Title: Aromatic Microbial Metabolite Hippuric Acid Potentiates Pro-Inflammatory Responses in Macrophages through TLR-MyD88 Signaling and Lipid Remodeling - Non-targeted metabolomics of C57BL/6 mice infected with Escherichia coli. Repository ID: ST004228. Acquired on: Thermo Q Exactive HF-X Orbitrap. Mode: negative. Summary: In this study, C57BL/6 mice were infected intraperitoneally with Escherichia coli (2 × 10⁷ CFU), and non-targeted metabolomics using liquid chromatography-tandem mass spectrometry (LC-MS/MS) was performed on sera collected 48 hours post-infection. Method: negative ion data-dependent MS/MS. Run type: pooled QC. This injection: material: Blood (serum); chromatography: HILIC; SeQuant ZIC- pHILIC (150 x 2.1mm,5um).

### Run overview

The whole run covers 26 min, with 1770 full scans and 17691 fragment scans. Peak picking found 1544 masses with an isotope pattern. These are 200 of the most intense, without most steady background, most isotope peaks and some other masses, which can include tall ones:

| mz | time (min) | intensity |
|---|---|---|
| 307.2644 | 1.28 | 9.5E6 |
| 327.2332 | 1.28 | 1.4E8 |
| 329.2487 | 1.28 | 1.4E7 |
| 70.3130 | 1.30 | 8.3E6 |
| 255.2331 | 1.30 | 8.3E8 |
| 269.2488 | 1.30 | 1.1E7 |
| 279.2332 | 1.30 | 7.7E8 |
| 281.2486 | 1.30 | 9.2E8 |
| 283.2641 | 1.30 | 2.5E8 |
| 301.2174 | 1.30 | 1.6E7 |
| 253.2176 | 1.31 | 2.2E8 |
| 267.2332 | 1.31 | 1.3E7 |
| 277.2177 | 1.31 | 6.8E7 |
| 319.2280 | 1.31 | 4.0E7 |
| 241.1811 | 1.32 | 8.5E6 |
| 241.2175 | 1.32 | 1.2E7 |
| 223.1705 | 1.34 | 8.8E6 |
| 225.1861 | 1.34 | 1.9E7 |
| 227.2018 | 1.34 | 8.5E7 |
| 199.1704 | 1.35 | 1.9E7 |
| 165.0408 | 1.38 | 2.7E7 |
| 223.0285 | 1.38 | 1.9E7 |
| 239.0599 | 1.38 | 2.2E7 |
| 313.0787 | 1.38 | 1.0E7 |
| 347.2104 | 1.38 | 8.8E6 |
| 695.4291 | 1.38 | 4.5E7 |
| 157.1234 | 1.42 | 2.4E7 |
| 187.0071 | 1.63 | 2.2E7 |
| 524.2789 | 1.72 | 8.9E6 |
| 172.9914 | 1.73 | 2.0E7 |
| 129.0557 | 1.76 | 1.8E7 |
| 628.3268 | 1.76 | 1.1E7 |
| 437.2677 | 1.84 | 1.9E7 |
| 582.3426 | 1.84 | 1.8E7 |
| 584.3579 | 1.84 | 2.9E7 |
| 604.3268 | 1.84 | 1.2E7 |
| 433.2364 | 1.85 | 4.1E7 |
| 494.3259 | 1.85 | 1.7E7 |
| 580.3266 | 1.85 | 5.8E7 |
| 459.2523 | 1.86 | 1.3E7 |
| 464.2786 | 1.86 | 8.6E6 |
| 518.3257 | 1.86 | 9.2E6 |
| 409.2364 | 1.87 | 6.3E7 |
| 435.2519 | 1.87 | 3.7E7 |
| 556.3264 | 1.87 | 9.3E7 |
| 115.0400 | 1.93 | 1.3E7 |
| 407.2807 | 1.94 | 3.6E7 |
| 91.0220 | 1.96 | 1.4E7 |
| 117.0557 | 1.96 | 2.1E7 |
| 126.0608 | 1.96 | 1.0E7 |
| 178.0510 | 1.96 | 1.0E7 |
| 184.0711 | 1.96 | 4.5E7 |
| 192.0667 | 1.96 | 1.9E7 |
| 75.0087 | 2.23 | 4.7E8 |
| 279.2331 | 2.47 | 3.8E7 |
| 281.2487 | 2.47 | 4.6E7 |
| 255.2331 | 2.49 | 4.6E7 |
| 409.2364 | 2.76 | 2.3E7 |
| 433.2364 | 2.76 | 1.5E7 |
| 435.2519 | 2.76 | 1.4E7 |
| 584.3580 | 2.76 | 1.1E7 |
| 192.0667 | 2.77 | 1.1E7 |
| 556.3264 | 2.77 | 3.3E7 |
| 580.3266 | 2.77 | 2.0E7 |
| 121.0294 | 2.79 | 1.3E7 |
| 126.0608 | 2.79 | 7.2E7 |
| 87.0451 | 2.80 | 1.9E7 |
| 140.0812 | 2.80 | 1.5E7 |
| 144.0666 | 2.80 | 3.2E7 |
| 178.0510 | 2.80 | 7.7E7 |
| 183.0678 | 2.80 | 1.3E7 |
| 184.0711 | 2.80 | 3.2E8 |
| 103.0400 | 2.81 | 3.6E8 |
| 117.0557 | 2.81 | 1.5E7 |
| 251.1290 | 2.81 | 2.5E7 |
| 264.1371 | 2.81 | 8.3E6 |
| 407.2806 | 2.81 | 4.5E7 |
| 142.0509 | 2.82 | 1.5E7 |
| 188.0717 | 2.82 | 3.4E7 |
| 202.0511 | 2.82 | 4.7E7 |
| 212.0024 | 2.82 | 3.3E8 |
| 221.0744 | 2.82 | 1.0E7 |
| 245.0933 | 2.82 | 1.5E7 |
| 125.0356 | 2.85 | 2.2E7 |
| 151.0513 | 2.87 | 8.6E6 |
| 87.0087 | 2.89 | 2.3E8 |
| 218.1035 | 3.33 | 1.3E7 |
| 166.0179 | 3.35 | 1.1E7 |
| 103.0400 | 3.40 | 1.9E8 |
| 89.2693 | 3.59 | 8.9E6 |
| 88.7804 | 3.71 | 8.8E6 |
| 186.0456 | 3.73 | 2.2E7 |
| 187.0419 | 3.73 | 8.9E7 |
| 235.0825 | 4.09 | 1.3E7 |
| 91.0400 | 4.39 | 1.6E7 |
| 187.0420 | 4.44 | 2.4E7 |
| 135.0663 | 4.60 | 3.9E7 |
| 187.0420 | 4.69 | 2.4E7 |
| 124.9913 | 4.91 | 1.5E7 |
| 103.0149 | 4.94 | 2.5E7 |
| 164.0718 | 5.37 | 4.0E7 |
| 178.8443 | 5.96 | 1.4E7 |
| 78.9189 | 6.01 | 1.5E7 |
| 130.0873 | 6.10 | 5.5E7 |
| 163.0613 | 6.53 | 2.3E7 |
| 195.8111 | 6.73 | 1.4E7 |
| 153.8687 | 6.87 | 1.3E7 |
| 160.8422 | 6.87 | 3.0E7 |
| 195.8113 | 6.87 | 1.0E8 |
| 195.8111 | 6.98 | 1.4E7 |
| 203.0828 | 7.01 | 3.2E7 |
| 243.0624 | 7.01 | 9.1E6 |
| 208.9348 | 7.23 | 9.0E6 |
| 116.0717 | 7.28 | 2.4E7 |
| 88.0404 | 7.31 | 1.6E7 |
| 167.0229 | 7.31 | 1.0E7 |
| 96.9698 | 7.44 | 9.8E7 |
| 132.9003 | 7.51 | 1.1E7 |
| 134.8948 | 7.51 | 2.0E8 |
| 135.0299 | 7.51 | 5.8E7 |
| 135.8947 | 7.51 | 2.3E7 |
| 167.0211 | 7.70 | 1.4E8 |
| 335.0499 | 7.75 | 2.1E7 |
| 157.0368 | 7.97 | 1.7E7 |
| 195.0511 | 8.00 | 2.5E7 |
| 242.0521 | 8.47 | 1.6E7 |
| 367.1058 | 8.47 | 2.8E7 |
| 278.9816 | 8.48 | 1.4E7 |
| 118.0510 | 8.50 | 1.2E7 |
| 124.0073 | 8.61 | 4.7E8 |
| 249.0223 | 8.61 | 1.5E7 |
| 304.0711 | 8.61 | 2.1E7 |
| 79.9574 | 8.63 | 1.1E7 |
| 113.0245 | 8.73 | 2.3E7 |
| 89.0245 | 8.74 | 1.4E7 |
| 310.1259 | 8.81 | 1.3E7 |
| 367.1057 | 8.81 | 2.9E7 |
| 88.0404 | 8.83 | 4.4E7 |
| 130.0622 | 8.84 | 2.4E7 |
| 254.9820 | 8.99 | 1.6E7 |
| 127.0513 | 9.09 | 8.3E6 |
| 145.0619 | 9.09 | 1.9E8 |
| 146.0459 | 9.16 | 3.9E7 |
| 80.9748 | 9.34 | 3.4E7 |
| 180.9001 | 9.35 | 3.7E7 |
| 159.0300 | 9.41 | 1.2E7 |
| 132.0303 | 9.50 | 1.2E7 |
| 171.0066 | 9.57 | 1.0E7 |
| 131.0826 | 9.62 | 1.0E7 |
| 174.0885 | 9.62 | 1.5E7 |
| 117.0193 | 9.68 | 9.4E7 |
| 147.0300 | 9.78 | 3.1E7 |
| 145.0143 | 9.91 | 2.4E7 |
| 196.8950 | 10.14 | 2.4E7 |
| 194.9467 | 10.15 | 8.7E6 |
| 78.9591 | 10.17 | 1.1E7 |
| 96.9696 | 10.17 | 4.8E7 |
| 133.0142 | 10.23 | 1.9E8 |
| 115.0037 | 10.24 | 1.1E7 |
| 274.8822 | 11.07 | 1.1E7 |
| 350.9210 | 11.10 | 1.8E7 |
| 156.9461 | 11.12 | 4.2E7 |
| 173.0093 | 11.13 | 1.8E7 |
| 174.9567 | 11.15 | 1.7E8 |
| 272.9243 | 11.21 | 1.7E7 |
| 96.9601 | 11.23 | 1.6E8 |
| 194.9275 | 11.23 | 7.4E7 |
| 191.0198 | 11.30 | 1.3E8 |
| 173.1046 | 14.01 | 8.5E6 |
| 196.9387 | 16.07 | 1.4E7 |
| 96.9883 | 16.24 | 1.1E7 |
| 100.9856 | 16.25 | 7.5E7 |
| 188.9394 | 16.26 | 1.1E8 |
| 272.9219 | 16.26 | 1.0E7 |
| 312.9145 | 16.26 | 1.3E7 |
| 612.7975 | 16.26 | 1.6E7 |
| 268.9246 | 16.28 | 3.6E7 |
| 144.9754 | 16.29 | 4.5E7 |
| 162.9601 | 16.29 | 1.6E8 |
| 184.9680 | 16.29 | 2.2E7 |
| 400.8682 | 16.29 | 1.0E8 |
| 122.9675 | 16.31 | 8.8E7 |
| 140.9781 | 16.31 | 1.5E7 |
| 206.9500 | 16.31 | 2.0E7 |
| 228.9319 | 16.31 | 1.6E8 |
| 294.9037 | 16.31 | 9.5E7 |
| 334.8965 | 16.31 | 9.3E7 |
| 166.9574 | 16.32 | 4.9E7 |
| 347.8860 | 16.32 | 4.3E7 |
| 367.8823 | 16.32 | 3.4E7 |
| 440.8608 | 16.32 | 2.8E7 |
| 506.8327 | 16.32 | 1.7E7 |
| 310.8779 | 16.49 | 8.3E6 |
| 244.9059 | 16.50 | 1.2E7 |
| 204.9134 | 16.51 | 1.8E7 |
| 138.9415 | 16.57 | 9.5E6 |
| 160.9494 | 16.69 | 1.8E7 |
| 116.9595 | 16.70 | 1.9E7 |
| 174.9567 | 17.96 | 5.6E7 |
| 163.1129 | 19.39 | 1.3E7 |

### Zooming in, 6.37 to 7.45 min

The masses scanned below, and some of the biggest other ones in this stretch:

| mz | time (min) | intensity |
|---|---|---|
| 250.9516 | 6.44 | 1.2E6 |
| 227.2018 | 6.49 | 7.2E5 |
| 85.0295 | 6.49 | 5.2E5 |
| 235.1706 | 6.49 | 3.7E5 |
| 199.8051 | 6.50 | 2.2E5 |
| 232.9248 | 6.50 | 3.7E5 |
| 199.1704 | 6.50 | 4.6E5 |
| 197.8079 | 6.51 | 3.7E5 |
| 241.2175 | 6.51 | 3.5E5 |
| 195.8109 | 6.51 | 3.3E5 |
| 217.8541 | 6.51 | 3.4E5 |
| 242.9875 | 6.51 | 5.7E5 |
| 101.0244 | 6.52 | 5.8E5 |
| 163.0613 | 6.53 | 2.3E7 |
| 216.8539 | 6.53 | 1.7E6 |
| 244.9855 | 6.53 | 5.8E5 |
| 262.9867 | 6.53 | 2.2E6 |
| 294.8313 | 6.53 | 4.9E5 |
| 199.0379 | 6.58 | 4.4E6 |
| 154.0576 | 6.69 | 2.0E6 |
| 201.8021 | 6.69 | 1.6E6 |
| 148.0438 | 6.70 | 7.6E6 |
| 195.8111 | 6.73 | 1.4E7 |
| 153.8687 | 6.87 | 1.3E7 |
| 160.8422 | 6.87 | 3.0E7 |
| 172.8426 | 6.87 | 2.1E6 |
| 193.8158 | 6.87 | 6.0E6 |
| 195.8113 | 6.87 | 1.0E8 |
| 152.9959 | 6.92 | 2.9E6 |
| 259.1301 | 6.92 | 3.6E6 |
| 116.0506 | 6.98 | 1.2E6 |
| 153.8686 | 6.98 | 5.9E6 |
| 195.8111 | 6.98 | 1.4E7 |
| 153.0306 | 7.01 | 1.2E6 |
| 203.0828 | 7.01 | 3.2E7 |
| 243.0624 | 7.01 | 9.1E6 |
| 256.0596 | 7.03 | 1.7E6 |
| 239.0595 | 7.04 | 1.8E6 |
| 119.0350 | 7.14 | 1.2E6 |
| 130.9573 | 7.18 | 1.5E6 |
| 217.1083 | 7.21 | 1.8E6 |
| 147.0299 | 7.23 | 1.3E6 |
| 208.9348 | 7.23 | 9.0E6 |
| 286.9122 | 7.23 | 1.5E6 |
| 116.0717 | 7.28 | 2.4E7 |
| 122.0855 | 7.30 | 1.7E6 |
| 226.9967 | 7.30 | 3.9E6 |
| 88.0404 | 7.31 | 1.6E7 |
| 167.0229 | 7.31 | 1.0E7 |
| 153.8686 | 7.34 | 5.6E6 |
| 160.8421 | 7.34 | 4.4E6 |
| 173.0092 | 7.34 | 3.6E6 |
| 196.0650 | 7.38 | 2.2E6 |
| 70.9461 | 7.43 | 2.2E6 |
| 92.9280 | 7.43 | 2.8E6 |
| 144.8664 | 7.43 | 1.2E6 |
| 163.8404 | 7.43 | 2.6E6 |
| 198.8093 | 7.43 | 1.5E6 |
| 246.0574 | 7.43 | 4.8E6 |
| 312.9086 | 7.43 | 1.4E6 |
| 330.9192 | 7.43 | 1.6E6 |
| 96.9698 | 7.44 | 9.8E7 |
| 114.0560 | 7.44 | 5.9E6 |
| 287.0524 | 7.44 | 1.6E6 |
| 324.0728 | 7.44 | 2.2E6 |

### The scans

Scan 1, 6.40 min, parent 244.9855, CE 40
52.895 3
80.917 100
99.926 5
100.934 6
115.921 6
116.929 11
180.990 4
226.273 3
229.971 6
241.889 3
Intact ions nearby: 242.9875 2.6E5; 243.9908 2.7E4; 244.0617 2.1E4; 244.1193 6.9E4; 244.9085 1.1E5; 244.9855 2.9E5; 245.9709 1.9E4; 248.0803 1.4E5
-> Reads as inorganic or metal-containing ion. Confidence 0.80.

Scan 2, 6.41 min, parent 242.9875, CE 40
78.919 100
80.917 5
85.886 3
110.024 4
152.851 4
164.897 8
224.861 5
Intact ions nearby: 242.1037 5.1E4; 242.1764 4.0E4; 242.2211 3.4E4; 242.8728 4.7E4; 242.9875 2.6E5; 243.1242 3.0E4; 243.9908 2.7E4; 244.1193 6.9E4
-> Likely formula C5H11BrO3 ([M+HCOO]-, ion C6H12BrO5-). Confidence 0.71.
Structure candidates for C5H11BrO3 [M+HCOO]-, most likely first: 2-(bromomethyl)-2-(hydroxymethyl)propane-1,3-diol, OCC(CO)(CO)CBr (13%); 1-bromopentane-2,3,4-triol, CC(O)C(O)C(O)CBr (3%); not listed (84%)
Peak formulas, by exact mass: 78.919 Br-

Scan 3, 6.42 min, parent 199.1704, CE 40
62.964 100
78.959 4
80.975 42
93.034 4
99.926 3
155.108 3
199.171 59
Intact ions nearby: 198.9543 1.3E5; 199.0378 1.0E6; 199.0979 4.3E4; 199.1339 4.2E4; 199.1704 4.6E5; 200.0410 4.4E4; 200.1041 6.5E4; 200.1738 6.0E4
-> Likely formula C12H24O2 ([M-H]-, ion C12H23O2-). The spectrum may be mixed.

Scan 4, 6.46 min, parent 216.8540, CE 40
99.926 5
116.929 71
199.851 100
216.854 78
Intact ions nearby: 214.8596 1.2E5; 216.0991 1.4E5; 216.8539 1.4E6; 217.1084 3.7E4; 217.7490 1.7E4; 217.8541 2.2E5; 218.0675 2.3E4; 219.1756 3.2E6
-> Reads as inorganic or metal-containing ion. Confidence 0.80.

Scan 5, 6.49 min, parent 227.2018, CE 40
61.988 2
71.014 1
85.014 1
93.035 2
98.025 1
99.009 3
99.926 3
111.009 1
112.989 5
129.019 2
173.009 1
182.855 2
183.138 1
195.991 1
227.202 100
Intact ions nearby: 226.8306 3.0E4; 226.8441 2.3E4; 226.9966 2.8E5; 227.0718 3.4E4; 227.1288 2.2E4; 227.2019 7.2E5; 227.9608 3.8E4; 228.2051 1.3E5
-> Composition C14H27O2-; not identified further. A better scan would help confirm this.

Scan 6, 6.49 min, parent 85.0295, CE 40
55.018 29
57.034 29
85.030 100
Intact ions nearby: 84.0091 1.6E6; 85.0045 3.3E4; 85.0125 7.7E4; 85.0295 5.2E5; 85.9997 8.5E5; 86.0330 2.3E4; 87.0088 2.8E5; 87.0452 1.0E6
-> Composition C4H5O2-; not identified further. Possibly formed in the source. Confidence 1.00.
Peak formulas, by exact mass: 85.030 precursor; 57.034 C3H5O- (CO lost); 55.018 C3H3O- (CH2O lost)

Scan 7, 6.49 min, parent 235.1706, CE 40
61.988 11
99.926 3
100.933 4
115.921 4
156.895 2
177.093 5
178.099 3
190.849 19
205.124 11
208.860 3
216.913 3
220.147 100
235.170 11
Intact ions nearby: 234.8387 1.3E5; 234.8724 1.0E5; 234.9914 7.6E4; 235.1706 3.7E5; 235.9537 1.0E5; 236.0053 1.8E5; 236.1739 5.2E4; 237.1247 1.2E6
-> Best ion formula, uncertain: C15H23O2-. The call may need more than this one scan. Confidence 0.78.
Peak formulas, by exact mass: 235.170 precursor; 220.147 C14H20O2-•; 205.124 C13H17O2- (C2H6 lost); 177.093 C11H13O2- (C4H10 lost)

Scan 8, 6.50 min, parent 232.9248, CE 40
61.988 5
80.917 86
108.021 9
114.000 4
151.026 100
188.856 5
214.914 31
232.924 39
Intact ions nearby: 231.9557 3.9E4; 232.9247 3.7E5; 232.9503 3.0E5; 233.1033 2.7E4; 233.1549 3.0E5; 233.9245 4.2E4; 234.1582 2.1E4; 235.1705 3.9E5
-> Neutral losses: H2O to 214.914. No formula scored well. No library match. The spectrum may be mixed.

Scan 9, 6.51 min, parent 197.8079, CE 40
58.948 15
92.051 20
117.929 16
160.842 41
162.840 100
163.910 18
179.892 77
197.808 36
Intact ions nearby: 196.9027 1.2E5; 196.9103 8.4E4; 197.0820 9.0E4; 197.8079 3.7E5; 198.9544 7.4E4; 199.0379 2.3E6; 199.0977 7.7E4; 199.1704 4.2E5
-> Reads as inorganic or metal-containing ion. Confidence 0.65.

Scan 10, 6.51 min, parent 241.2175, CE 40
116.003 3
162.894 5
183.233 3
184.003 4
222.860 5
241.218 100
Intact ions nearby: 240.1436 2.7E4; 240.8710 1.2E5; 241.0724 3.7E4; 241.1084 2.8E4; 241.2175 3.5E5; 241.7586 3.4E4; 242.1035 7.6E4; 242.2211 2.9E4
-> Best ion formula, uncertain: C15H29O2-.

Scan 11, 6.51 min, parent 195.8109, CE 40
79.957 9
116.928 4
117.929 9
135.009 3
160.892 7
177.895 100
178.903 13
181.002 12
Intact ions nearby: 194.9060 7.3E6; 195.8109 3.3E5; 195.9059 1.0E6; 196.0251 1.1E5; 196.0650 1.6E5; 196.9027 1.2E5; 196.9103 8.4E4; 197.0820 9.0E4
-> Reads as inorganic or metal-containing ion. Confidence 0.80. The spectrum may be mixed.

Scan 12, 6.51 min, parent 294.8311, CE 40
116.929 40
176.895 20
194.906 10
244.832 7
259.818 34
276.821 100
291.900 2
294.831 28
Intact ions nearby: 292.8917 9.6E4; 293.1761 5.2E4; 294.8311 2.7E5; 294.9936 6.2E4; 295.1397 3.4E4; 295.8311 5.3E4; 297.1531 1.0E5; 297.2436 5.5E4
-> Reads as inorganic or metal-containing ion. Confidence 0.80.

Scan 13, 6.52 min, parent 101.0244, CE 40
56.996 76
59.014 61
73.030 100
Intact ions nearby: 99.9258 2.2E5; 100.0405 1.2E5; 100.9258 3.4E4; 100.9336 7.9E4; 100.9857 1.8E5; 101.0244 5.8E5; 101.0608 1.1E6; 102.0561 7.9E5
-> Composition C4H5O3-; not identified further. Confidence 1.00.
Peak formulas, by exact mass: 73.030 C3H5O2- (CO lost); 59.014 C2H3O2- (C2H2O lost)

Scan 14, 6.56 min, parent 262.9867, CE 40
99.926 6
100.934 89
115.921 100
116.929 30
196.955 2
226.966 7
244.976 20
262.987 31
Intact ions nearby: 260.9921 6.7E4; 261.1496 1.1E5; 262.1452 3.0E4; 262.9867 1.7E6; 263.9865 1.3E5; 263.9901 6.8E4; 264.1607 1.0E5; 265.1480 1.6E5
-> Reads as inorganic or metal-containing ion. Confidence 0.80.

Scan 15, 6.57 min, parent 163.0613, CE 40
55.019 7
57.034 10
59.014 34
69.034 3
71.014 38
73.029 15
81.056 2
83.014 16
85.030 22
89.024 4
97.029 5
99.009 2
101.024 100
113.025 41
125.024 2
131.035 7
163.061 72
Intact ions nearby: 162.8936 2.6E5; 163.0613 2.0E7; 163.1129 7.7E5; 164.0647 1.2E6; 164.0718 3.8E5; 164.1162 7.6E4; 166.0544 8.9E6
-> Composition C6H11O5-; not identified further. Confidence 1.00.
Peak formulas, by exact mass: 163.061 precursor; 131.035 C5H7O4- (CH4O lost); 113.025 C5H5O3-; 101.024 C4H5O3- (C2H6O2 lost); 97.029 C5H5O2-; 89.024 C3H5O3- (C3H6O2 lost); 85.030 C4H5O2- (C2H6O3 lost); 83.014 C4H3O2-; 73.029 C3H5O2- (C3H6O3 lost); 71.014 C3H3O2- (C3H8O3 lost); 59.014 C2H3O2-; 57.034 C3H5O-; 55.019 C3H3O-

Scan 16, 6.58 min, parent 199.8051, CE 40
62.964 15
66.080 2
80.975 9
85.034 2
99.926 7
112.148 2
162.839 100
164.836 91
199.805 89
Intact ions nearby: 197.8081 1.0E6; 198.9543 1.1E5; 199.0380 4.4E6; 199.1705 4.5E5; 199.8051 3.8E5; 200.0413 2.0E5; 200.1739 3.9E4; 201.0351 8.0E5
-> Reads as inorganic or metal-containing ion. A better scan would help confirm this. Confidence 0.78.

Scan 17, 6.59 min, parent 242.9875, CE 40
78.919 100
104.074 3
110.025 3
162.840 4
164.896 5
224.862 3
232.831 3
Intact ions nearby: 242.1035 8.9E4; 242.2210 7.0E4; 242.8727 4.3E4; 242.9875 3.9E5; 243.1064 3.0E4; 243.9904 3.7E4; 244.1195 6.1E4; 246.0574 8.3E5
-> Likely formula C5H11BrO3 ([M+HCOO]-, ion C6H12BrO5-). Confidence 0.71.
Structure candidates for C5H11BrO3 [M+HCOO]-, most likely first: 2-(bromomethyl)-2-(hydroxymethyl)propane-1,3-diol, OCC(CO)(CO)CBr (13%); 1-bromopentane-2,3,4-triol, CC(O)C(O)C(O)CBr (3%); not listed (84%)
Peak formulas, by exact mass: 78.919 Br-

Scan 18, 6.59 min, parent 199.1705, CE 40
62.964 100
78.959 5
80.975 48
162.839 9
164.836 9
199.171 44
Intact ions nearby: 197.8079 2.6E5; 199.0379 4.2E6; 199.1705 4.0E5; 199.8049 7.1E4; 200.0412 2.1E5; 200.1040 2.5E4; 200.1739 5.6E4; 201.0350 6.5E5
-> Likely formula C12H24O2 ([M-H]-, ion C12H23O2-). The spectrum may be mixed.

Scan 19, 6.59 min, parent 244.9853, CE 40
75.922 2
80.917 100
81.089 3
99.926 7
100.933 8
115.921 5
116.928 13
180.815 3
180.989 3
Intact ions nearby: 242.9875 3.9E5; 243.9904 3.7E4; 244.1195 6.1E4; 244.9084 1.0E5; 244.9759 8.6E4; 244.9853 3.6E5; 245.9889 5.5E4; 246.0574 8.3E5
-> Reads as inorganic or metal-containing ion. Confidence 0.80.

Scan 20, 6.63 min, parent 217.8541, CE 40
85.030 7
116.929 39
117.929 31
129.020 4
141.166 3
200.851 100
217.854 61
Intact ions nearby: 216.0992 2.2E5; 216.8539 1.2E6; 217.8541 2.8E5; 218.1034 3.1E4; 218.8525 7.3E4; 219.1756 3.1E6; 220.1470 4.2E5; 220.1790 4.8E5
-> Reads as inorganic or metal-containing ion. Confidence 0.80.

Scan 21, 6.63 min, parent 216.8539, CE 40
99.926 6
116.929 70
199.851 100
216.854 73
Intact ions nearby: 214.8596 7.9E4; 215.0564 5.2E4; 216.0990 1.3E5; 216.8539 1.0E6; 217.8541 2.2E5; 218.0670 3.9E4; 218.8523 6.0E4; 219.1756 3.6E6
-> Reads as inorganic or metal-containing ion. Confidence 0.80.

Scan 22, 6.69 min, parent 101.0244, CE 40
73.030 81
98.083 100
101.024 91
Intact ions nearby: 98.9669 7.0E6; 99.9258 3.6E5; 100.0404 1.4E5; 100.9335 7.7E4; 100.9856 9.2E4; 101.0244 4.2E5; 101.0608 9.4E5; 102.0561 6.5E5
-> Composition C4H5O3-; not identified further. A better scan would help confirm this. The spectrum may be mixed.

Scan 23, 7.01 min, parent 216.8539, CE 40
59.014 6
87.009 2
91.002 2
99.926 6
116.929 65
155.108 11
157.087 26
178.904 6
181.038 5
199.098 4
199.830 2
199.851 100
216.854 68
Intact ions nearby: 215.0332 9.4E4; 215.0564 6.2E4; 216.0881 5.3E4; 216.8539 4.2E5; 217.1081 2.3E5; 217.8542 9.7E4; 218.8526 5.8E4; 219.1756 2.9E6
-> Reads as inorganic or metal-containing ion. Confidence 0.80.

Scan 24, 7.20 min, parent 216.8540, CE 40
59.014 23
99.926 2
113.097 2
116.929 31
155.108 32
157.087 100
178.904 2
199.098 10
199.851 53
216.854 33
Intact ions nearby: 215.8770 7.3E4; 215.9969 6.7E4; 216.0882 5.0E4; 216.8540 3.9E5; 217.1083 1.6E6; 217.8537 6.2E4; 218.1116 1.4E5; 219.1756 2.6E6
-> Reads as inorganic or metal-containing ion. A better scan would help confirm this. Confidence 0.78. The spectrum may be mixed.

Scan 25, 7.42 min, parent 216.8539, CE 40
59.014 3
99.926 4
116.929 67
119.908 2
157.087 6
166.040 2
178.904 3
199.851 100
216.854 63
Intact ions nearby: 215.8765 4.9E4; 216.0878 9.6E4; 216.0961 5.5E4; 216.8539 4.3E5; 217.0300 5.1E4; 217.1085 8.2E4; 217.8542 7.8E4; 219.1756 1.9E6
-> Reads as inorganic or metal-containing ion. Confidence 0.80.

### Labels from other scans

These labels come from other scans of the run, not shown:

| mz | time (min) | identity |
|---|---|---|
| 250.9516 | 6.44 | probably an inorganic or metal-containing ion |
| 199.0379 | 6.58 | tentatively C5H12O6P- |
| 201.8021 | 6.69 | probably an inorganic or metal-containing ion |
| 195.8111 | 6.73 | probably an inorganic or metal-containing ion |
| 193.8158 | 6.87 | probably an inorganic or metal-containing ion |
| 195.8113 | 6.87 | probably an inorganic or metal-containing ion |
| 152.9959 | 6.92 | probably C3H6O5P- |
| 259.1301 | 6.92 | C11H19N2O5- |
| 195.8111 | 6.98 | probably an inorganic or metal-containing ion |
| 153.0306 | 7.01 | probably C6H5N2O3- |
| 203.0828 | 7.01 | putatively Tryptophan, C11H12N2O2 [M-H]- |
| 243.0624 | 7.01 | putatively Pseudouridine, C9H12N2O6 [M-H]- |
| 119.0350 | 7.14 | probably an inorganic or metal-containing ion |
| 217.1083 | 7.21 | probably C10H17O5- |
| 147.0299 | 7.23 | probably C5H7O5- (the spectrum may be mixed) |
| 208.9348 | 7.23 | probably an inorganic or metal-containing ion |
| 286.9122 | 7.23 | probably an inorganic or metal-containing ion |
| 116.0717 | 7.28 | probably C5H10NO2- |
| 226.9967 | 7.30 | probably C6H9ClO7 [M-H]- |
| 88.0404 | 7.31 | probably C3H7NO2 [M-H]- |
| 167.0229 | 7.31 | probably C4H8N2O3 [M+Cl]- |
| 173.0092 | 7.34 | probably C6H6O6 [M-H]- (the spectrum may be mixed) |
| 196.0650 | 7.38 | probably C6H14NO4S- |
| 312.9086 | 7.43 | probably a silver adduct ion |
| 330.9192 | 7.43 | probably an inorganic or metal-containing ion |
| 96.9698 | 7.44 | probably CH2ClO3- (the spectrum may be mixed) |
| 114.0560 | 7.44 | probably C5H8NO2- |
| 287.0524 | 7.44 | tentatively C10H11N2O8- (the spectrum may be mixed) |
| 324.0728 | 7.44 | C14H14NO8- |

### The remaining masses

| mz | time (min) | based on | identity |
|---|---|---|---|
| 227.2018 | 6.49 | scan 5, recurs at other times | probably C14H27O2- (perhaps background, or a peak's tail) |
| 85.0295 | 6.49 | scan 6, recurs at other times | C4H5O2- (perhaps background, or a peak's tail) |
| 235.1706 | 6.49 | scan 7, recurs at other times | tentatively C15H23O2- (perhaps background, or a peak's tail) |
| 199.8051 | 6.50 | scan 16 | probably an inorganic or metal-containing ion |
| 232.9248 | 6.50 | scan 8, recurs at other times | no label (perhaps background, or a peak's tail) |
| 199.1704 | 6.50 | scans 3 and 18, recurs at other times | probably C12H24O2 [M-H]- (the spectrum may be mixed) (perhaps background, or a peak's tail) |
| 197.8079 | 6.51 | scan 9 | probably an inorganic or metal-containing ion |
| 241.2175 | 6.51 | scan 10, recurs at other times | tentatively C15H29O2- (perhaps background, or a peak's tail) |
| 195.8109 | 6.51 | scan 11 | probably an inorganic or metal-containing ion |
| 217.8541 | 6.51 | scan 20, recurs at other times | probably an inorganic or metal-containing ion (perhaps background, or a peak's tail) |
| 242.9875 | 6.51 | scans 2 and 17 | probably C5H11BrO3 [M+HCOO]- |
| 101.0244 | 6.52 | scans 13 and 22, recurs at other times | C4H5O3- (perhaps background, or a peak's tail) |
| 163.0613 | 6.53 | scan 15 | C6H11O5- |
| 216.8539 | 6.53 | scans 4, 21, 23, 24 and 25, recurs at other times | probably an inorganic or metal-containing ion (perhaps background, or a peak's tail) |
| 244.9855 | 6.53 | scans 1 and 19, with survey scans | probably an isotope peak of 242.9875 |
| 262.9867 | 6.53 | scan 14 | probably an inorganic or metal-containing ion |
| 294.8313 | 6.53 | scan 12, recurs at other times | probably an inorganic or metal-containing ion (perhaps background, or a peak's tail) |
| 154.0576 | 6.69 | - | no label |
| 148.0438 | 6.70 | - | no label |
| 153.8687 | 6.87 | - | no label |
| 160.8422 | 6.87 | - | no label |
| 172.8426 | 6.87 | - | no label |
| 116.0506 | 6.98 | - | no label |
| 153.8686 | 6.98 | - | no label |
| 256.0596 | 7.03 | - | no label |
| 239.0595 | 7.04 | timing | probably [M+Cl]- of the molecule that gives 203.0828 (putatively Tryptophan) |
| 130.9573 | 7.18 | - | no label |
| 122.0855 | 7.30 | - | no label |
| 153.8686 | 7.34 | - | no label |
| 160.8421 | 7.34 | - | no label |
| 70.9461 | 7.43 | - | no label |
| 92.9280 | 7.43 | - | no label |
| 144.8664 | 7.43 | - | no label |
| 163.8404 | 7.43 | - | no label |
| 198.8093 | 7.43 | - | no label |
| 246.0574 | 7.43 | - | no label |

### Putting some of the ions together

- At 7.01 min, 2 masses probably come from one molecule, putatively Tryptophan (C11H12N2O2): 203.0828 [M-H]- and 239.0595 [M+Cl]-.